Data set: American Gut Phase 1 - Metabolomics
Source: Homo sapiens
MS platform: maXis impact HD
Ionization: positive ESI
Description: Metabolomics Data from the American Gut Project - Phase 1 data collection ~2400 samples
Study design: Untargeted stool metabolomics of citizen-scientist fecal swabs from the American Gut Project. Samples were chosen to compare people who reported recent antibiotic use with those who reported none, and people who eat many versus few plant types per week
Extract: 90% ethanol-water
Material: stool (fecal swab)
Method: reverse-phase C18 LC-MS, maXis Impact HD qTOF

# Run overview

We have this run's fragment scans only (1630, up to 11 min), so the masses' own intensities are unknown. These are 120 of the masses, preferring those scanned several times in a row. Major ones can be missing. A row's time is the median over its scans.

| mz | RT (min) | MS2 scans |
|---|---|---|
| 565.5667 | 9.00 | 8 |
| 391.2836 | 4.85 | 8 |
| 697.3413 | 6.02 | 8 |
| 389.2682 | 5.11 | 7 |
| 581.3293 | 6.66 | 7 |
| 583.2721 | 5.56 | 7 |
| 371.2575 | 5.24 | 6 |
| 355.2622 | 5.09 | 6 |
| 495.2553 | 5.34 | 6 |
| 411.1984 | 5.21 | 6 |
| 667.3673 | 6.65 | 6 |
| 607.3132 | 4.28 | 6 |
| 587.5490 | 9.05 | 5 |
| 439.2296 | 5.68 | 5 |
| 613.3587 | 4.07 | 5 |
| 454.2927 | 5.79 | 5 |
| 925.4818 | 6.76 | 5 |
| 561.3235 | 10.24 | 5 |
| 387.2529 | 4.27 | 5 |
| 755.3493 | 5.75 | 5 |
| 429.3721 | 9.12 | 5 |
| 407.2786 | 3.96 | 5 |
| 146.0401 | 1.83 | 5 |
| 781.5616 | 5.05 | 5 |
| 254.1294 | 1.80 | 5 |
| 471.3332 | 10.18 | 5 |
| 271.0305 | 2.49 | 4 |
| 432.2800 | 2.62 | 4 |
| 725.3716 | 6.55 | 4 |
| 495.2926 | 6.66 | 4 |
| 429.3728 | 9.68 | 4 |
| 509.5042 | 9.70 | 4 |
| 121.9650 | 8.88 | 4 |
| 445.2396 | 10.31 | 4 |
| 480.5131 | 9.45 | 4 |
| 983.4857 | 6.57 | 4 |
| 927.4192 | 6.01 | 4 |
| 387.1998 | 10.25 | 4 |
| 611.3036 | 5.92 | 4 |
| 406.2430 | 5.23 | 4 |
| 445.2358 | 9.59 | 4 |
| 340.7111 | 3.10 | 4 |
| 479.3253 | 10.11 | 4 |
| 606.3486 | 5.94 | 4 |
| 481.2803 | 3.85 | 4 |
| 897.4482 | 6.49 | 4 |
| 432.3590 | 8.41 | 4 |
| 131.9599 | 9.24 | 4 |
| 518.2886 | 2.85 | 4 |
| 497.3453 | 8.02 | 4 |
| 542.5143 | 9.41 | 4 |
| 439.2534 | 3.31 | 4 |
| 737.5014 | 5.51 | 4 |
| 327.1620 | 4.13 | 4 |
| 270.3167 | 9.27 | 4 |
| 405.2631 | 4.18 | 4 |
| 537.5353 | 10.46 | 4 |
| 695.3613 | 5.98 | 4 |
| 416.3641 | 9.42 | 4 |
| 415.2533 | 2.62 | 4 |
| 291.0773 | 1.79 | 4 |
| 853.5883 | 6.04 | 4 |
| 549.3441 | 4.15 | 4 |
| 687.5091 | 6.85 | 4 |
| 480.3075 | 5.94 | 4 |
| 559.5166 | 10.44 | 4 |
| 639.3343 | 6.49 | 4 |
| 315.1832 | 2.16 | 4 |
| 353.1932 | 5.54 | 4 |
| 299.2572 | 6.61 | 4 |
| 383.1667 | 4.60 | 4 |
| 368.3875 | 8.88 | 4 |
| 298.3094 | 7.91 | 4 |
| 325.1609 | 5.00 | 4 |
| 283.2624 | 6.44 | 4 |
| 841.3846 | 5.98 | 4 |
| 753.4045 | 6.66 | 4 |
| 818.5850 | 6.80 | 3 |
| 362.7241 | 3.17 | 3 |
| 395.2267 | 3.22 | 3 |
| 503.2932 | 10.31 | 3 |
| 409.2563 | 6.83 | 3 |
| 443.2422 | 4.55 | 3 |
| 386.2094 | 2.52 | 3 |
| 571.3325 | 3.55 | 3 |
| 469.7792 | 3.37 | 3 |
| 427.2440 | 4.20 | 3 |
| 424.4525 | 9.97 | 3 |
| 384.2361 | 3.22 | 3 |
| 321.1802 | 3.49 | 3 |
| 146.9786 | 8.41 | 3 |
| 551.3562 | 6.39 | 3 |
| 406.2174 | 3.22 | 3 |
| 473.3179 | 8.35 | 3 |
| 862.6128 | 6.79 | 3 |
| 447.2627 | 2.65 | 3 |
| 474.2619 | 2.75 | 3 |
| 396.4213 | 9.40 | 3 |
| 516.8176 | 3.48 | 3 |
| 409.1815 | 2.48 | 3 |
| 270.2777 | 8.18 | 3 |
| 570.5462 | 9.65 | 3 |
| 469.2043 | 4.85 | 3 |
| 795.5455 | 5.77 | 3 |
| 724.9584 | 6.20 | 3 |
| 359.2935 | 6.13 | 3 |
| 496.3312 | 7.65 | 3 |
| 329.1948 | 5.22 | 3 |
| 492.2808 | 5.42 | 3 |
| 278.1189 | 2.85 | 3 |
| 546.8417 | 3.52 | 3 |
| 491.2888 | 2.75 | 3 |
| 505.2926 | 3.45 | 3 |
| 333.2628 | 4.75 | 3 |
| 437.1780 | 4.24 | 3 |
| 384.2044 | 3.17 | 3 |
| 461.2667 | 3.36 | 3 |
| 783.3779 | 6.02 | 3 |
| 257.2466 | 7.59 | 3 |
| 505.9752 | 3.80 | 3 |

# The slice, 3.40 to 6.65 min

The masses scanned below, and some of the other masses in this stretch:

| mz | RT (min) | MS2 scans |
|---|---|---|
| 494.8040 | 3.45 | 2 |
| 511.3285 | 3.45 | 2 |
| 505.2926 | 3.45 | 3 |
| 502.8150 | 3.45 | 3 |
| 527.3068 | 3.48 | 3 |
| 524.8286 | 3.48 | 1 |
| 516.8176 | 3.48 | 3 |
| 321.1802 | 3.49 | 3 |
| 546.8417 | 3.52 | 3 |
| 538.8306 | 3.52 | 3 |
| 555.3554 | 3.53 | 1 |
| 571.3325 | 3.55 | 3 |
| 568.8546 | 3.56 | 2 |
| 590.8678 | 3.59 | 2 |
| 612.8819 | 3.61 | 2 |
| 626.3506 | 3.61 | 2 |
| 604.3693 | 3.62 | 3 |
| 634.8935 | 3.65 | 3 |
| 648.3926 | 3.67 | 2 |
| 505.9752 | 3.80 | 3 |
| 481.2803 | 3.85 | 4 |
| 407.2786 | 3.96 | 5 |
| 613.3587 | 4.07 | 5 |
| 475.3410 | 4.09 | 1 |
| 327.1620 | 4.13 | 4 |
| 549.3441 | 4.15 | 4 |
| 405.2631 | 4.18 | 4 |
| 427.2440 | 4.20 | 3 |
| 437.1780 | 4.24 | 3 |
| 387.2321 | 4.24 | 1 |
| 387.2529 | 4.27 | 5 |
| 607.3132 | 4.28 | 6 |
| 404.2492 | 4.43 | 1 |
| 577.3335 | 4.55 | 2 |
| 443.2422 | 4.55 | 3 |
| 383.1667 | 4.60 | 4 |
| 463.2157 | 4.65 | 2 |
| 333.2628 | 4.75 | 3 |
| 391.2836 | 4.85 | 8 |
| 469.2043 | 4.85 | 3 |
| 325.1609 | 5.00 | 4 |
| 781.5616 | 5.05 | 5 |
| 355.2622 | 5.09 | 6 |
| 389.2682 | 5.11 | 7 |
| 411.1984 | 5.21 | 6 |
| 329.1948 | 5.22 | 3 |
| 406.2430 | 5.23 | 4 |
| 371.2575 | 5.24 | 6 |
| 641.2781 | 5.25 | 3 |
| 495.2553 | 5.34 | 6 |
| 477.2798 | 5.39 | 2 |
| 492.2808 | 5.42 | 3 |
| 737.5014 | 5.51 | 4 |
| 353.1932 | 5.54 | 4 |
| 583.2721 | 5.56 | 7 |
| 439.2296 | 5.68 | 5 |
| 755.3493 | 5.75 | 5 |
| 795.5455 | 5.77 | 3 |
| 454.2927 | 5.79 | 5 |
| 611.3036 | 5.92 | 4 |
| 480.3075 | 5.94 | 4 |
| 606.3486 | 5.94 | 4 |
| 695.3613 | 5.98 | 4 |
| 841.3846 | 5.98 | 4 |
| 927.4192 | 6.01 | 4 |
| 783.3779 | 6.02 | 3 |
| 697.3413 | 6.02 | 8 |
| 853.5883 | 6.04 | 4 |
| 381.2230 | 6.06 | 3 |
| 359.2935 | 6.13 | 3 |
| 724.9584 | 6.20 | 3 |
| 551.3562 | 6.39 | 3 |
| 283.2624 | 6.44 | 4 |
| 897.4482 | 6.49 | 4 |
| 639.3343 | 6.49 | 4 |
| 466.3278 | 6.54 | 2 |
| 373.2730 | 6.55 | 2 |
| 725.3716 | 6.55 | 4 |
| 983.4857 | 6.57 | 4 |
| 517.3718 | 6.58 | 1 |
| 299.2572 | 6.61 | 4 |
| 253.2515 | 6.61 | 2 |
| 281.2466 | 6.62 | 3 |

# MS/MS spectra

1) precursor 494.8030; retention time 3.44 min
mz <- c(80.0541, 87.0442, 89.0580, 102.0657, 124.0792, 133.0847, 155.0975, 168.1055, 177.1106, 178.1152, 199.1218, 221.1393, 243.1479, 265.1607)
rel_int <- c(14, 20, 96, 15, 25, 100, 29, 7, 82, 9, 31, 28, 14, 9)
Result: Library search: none. No confident formula. Fragments with one fitting formula: 102.0657 C3H8N3O+, 87.0442 C4H7O2+.

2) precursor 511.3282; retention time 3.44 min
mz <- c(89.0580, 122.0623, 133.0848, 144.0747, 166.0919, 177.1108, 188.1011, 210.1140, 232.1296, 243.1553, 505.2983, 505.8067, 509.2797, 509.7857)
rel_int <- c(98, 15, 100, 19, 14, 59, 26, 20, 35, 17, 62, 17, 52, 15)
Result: Ion formula probably C28H47O8+. This scan alone may not settle the call. Some main peaks are unassigned, so the spectrum may be mixed.

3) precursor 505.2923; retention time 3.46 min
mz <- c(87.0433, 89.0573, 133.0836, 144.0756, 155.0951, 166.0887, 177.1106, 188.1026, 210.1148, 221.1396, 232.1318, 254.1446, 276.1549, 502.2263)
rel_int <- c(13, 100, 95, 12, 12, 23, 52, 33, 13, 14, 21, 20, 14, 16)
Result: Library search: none. No confident formula. Fragments with one fitting formula: 144.0756 C5H10N3O2+, 87.0433 C4H7O2+.

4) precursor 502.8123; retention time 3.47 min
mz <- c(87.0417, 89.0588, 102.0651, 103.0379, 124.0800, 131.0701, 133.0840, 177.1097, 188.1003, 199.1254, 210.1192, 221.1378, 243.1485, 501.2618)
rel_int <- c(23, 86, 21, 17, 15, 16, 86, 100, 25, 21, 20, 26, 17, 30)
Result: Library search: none. No confident formula. Fragments with one fitting formula: 103.0379 C4H7O3+, 102.0651 C3H8N3O+, 89.0588 C4H9O2+. Commonly read as 89.0588 (polyethylene glycol unit), though other structures fit.

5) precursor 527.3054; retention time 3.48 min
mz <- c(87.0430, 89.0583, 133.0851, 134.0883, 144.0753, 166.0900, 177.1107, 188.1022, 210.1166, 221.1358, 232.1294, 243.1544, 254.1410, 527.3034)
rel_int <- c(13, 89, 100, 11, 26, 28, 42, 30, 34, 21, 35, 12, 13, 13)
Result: Ion formula probably C24H47O12+. This scan alone may not settle the call.

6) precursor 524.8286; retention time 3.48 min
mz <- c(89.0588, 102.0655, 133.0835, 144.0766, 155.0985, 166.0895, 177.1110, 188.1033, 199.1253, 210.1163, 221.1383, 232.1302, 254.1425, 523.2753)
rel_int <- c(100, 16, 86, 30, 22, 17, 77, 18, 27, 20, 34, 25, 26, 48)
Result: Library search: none. No confident formula. Fragments with one fitting formula: 102.0655 C3H8N3O+, 89.0588 C4H9O2+. Commonly read as 89.0588 (polyethylene glycol unit), though other structures fit.

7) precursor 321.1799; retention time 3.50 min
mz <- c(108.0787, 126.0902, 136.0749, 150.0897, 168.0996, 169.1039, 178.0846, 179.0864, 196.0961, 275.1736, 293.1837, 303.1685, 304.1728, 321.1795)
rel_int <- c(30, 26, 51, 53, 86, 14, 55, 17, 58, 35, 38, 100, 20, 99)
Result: Ion C17H25N2O4+, likely [M+H]+ of C17H24N2O4; structure open. This scan alone may not settle the call. (p = 0.90).
Peak formulas, by exact mass:
- 321.1795: C17H25N2O4+ (precursor)
- 303.1685: C17H23N2O3+ (H2O lost)
- 293.1837: C16H25N2O3+ (CO lost)
- 275.1736: C16H23N2O2+ (CH2O2 lost)
- 196.0961: C10H14NO3+ (C7H11NO lost)
- 136.0749: C8H10NO+ (C9H15NO3 lost)
- 126.0902: C7H12NO+ (C10H13NO3 lost)

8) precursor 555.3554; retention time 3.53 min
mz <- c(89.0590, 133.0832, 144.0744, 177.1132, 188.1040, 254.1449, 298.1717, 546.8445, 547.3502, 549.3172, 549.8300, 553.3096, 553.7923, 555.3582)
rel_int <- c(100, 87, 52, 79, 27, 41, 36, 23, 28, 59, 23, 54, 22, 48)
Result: Ion formula probably C30H51O9+. This scan alone may not settle the call. Some main peaks are unassigned, so the spectrum may be mixed.

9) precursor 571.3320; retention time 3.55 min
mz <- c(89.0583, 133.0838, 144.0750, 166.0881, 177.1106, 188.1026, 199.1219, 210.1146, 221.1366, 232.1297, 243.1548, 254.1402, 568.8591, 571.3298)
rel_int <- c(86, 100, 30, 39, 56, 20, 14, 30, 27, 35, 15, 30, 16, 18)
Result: Ion formula probably C26H51O13+. This ion alone may not settle the call. Some main peaks are unassigned, so the spectrum may be mixed.

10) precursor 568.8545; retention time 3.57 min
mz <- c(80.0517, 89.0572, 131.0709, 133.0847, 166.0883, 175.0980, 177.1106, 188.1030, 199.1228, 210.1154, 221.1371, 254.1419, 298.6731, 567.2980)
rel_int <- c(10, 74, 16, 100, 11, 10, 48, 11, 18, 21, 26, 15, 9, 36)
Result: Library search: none. No confident formula. Fragments with one fitting formula: 131.0709 C6H11O3+.

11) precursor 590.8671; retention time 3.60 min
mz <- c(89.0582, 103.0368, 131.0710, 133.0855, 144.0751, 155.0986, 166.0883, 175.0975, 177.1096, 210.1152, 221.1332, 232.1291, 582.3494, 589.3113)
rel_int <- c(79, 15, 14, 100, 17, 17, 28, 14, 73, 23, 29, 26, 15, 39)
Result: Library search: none. No confident formula. Fragments with one fitting formula: 131.0710 C6H11O3+.

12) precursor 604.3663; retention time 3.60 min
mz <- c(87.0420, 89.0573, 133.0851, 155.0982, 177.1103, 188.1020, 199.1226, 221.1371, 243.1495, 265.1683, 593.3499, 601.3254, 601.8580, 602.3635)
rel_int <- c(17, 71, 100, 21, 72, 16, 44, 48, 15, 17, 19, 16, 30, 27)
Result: Ion formula probably C30H54NO11+. This scan alone may not settle the call. Some main peaks are unassigned, so the spectrum may be mixed.

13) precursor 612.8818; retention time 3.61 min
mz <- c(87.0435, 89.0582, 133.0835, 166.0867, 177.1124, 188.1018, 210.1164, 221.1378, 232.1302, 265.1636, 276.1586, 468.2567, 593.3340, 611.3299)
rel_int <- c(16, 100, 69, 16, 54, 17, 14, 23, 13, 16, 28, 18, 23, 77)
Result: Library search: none. No confident formula. Fragments with one fitting formula: 166.0867 C9H12NO2+, 87.0435 C4H7O2+.

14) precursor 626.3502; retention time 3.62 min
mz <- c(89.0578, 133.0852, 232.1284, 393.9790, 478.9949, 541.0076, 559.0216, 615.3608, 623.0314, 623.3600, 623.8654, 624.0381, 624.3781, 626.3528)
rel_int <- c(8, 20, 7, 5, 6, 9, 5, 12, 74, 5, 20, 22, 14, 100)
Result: Ion formula probably C30H53NNaO11+. This ion alone may not settle the call. Some main peaks are unassigned, so the spectrum may be mixed.

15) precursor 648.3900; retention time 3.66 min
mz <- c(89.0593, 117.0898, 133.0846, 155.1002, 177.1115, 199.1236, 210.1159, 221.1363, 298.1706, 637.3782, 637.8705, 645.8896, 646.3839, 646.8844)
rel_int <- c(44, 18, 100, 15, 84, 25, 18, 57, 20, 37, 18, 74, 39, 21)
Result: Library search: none. No confident formula. Fragments with one fitting formula: 89.0593 C4H9O2+. Commonly read as 89.0593 (polyethylene glycol unit), though other structures fit.

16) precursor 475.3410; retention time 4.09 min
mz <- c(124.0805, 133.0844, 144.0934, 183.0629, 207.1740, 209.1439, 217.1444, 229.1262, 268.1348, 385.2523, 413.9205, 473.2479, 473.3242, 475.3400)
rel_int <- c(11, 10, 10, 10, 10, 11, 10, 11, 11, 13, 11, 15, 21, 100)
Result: Ion formula probably C29H47O5+. This scan alone may not settle the call.

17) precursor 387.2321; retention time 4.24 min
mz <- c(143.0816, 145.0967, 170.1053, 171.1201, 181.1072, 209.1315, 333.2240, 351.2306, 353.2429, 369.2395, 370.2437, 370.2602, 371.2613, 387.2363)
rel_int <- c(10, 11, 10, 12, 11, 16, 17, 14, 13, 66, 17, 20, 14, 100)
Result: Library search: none. No confident formula. Mass differences fit H2S to 353.2429. Fragments with one fitting formula: 145.0967 C6H13N2O2+.

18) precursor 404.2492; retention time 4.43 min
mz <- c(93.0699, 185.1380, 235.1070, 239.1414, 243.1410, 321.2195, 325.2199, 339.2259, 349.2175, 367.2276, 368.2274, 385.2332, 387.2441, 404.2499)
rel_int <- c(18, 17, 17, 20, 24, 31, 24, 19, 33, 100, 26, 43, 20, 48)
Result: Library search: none. No confident formula. Mass differences fit 2 H2O to 368.2274. Fragments with one fitting formula: 93.0699 C7H9+.

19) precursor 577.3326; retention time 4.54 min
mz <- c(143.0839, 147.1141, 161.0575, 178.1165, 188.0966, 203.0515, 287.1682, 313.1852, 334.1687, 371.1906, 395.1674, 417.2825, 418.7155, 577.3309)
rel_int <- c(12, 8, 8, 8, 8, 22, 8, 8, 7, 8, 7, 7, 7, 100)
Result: Ion formula probably C30H50NaO9+. This ion alone may not settle the call.

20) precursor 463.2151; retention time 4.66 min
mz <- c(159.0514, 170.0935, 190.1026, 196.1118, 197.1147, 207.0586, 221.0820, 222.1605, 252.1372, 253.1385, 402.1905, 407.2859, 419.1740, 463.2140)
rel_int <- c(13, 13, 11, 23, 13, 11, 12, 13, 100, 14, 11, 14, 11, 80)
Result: Tentatively desmethyl loperamide, CNC(=O)C(CCN1CCC(O)(c2ccc(Cl)cc2)CC1)(c1ccccc1)c1ccccc1 (C28H31ClN2O2, [M+H]+). (p = 0.58).
Structure candidates for C28H31ClN2O2 [M+H]+, most likely first:
- 58% desmethyl loperamide, CNC(=O)C(CCN1CCC(O)(c2ccc(Cl)cc2)CC1)(c1ccccc1)c1ccccc1
- 42% not listed
Peak formulas, by exact mass:
- 463.2140: C28H32ClN2O2+ (precursor)
- 419.1740: C27H28ClO2+ (CH4N2 lost)
- 252.1372: C17H18NO+
- 221.0820: C15H11NO+•
- 196.1118: C14H14N+

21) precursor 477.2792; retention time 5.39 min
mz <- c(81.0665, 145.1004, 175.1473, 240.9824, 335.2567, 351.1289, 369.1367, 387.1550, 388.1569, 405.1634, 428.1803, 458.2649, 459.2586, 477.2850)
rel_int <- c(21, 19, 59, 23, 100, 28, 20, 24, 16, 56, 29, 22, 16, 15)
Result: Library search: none. No confident formula. Fragments with one fitting formula: 145.1004 C11H13+.

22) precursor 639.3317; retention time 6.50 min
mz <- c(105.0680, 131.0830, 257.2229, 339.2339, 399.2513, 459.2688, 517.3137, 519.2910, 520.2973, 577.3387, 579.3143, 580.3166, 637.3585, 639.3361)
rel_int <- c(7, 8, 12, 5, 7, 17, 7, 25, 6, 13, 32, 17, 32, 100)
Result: Ion formula probably C31H52NaO12+. This scan alone may not settle the call. (p = 0.80).
Peak formulas, by exact mass:
- 639.3361: C31H52NaO12+ (precursor)
- 459.2688: C25H40NaO6+ (C6H12O6 lost)
- 399.2513: C23H36NaO4+

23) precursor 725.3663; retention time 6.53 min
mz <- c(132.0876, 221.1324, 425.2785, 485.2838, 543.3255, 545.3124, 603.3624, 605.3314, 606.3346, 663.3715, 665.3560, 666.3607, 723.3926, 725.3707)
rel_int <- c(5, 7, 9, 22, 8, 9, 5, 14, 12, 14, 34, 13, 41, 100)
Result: Ion formula probably C35H58NaO14+. This scan alone may not settle the call. (p = 0.80).
Peak formulas, by exact mass:
- 725.3707: C35H58NaO14+ (precursor)
- 665.3560: C35H53O12+
- 663.3715: C34H56NaO11+ (CH2O3 lost)
- 606.3346: C31H51NaO10+•
- 545.3124: C24H49O13+ (C11H9NaO lost)
- 543.3255: C30H48NaO7+ (C5H10O7 lost)
- 485.2838: C27H42NaO6+
- 221.1324: C17H17+

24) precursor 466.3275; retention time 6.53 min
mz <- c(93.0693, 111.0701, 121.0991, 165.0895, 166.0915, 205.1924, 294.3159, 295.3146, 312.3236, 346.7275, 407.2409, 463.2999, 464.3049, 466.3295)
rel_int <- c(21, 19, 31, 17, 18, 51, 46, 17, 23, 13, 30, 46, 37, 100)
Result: Composition C23H49NO6P+; not identified further. This scan alone may not settle the call.

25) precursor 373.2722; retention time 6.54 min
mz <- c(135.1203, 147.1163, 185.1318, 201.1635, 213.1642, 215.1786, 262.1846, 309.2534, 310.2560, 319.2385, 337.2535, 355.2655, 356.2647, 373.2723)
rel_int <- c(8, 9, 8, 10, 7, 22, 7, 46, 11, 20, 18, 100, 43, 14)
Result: Composition C24H37O3+; not identified further. This scan alone may not settle the call.

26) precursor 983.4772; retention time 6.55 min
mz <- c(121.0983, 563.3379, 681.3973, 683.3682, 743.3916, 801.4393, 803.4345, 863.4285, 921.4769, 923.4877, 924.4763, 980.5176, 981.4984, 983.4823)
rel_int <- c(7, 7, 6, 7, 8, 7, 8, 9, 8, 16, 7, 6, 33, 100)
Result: Ion formula probably C47H76NaO20+. This scan alone may not settle the call. (p = 0.82).
Peak formulas, by exact mass:
- 983.4823: C47H76NaO20+ (precursor)
- 923.4877: C44H75O20+ (C3HNa lost)
- 921.4769: C46H74NaO17+ (CH2O3 lost)
- 863.4285: C41H67O19+ (C6H9NaO lost)
- 683.3682: C28H59O18+
- 681.3973: C38H58NaO9+
- 563.3379: C26H52NaO11+

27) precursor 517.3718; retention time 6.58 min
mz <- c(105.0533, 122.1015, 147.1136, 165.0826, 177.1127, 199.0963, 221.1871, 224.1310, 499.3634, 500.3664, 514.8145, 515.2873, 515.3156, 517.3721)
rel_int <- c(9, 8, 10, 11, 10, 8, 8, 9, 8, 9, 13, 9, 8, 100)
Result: Ion formula probably C26H54NaO8+. This ion alone may not settle the call.

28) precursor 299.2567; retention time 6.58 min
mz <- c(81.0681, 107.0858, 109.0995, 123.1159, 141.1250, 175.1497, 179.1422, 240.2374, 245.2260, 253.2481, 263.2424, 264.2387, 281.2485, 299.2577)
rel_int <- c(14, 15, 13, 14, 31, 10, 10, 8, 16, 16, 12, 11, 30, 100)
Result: Ion formula probably C18H35O3+.

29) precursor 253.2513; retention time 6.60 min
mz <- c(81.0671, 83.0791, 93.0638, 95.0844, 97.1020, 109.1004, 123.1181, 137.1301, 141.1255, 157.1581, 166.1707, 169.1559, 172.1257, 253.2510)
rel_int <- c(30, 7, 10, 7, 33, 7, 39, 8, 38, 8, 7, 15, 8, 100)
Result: Ion formula probably C17H33O+. This scan alone may not settle the call.

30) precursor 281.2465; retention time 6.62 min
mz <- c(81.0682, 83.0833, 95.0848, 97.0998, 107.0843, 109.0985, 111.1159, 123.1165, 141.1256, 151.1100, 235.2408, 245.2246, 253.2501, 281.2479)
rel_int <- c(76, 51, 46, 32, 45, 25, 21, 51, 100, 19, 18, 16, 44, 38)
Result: Composition C18H33O2+; not identified further. This scan alone may not settle the call.

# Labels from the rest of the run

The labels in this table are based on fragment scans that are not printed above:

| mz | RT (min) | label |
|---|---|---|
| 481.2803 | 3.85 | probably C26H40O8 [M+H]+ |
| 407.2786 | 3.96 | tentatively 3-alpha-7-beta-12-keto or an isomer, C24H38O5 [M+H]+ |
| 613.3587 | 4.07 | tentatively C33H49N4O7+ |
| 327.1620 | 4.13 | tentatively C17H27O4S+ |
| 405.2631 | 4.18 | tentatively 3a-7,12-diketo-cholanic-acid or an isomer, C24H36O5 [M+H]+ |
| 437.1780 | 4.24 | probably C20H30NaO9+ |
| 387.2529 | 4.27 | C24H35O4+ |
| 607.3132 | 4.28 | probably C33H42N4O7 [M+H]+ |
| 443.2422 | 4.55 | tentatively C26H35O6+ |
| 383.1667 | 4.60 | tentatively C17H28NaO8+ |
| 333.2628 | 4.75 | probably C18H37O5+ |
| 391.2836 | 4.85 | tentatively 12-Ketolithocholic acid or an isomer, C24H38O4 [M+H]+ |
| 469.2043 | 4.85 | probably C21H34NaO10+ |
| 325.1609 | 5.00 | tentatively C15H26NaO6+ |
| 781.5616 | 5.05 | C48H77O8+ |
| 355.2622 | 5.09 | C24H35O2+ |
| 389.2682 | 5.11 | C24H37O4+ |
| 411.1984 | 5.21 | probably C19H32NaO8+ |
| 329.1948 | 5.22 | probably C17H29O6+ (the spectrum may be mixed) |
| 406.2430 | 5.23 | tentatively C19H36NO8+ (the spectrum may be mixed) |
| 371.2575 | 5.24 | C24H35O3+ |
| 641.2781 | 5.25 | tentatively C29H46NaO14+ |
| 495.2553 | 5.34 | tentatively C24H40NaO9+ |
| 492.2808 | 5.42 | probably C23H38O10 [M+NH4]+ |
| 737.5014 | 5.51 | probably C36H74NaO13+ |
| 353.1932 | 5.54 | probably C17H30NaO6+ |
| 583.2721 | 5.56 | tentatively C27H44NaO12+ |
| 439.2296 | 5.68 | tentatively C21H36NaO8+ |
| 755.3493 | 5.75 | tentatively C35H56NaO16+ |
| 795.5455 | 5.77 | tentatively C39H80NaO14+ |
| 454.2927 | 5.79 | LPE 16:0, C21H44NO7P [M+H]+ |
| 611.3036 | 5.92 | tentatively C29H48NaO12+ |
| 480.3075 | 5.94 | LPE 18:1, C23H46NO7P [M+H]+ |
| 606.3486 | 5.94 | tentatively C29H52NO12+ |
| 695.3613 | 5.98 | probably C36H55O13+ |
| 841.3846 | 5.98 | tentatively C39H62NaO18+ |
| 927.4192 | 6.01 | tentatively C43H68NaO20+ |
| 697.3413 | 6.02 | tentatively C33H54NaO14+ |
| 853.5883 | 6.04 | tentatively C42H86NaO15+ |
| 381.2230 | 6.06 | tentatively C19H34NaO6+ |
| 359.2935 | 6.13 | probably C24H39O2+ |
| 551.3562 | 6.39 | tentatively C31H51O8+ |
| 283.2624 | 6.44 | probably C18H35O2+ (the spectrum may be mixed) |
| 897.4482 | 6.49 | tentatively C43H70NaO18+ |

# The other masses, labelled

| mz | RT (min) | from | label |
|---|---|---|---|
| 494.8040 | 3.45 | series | likely an ethoxylated polymer, one of a series 44.026 Da apart in neutral mass |
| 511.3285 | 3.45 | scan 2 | tentatively C28H47O8+ (the spectrum may be mixed) |
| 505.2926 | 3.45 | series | likely an ethoxylated polymer, one of a series 44.026 Da apart in neutral mass |
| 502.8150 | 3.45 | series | likely an ethoxylated polymer, one of a series 44.026 Da apart in neutral mass |
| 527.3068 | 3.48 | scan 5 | tentatively C24H47O12+, in a PEG-type series, so probably a contaminant |
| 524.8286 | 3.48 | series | likely an ethoxylated polymer, one of a series 44.026 Da apart in neutral mass |
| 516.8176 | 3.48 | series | likely an ethoxylated polymer, one of a series 44.026 Da apart in neutral mass |
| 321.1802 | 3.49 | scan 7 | probably C17H24N2O4 [M+H]+ |
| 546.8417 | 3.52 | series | likely an ethoxylated polymer, one of a series 44.026 Da apart in neutral mass |
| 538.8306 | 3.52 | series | likely an ethoxylated polymer, one of a series 44.026 Da apart in neutral mass |
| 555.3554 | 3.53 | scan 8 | tentatively C30H51O9+ (the spectrum may be mixed) |
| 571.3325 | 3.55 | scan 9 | tentatively C26H51O13+ (the spectrum may be mixed), in a PEG-type series, so probably a contaminant |
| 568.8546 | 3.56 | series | likely an ethoxylated polymer, one of a series 44.026 Da apart in neutral mass |
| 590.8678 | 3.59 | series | likely an ethoxylated polymer, one of a series 44.026 Da apart in neutral mass |
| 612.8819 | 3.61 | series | likely an ethoxylated polymer, one of a series 44.026 Da apart in neutral mass |
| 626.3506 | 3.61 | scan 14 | tentatively C30H53NNaO11+ (the spectrum may be mixed) |
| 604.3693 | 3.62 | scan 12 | tentatively C30H54NO11+ (the spectrum may be mixed), in a PEG-type series, so probably a contaminant |
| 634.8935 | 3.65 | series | likely an ethoxylated polymer, one of a series 44.026 Da apart in neutral mass |
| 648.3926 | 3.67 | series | likely an ethoxylated polymer, one of a series 44.026 Da apart in neutral mass |
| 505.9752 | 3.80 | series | likely an ethoxylated polymer, one of a series 44.026 Da apart in neutral mass |
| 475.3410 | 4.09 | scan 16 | tentatively C29H47O5+ |
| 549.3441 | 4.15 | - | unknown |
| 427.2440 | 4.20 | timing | probably [M+Na]+ of the molecule that gives 405.2631 (tentatively 3a-7,12-diketo-cholanic-acid or an isomer) |
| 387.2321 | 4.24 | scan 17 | unknown |
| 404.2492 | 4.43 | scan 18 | unknown |
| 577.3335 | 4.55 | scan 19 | tentatively C30H50NaO9+ |
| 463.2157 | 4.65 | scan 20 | tentatively desmethyl loperamide, C28H31ClN2O2 [M+H]+ |
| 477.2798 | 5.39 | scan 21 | unknown |
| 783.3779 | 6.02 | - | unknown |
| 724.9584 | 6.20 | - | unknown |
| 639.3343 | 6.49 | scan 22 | tentatively C31H52NaO12+ |
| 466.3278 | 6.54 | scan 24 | probably C23H49NO6P+ |
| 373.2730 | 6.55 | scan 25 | probably C24H37O3+ |
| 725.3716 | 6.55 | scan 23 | tentatively C35H58NaO14+ |
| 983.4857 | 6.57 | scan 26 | tentatively C47H76NaO20+ |
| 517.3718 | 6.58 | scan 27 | tentatively C26H54NaO8+ |
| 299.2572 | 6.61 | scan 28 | tentatively C18H35O3+ |
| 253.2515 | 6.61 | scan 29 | tentatively C17H33O+ |
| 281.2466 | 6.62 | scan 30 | probably C18H33O2+ |

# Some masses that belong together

- At 4.18 min, 2 masses probably come from one molecule, tentatively 3a-7,12-diketo-cholanic-acid or an isomer (C24H36O5): 405.2631 [M+H]+ and 427.2440 [M+Na]+.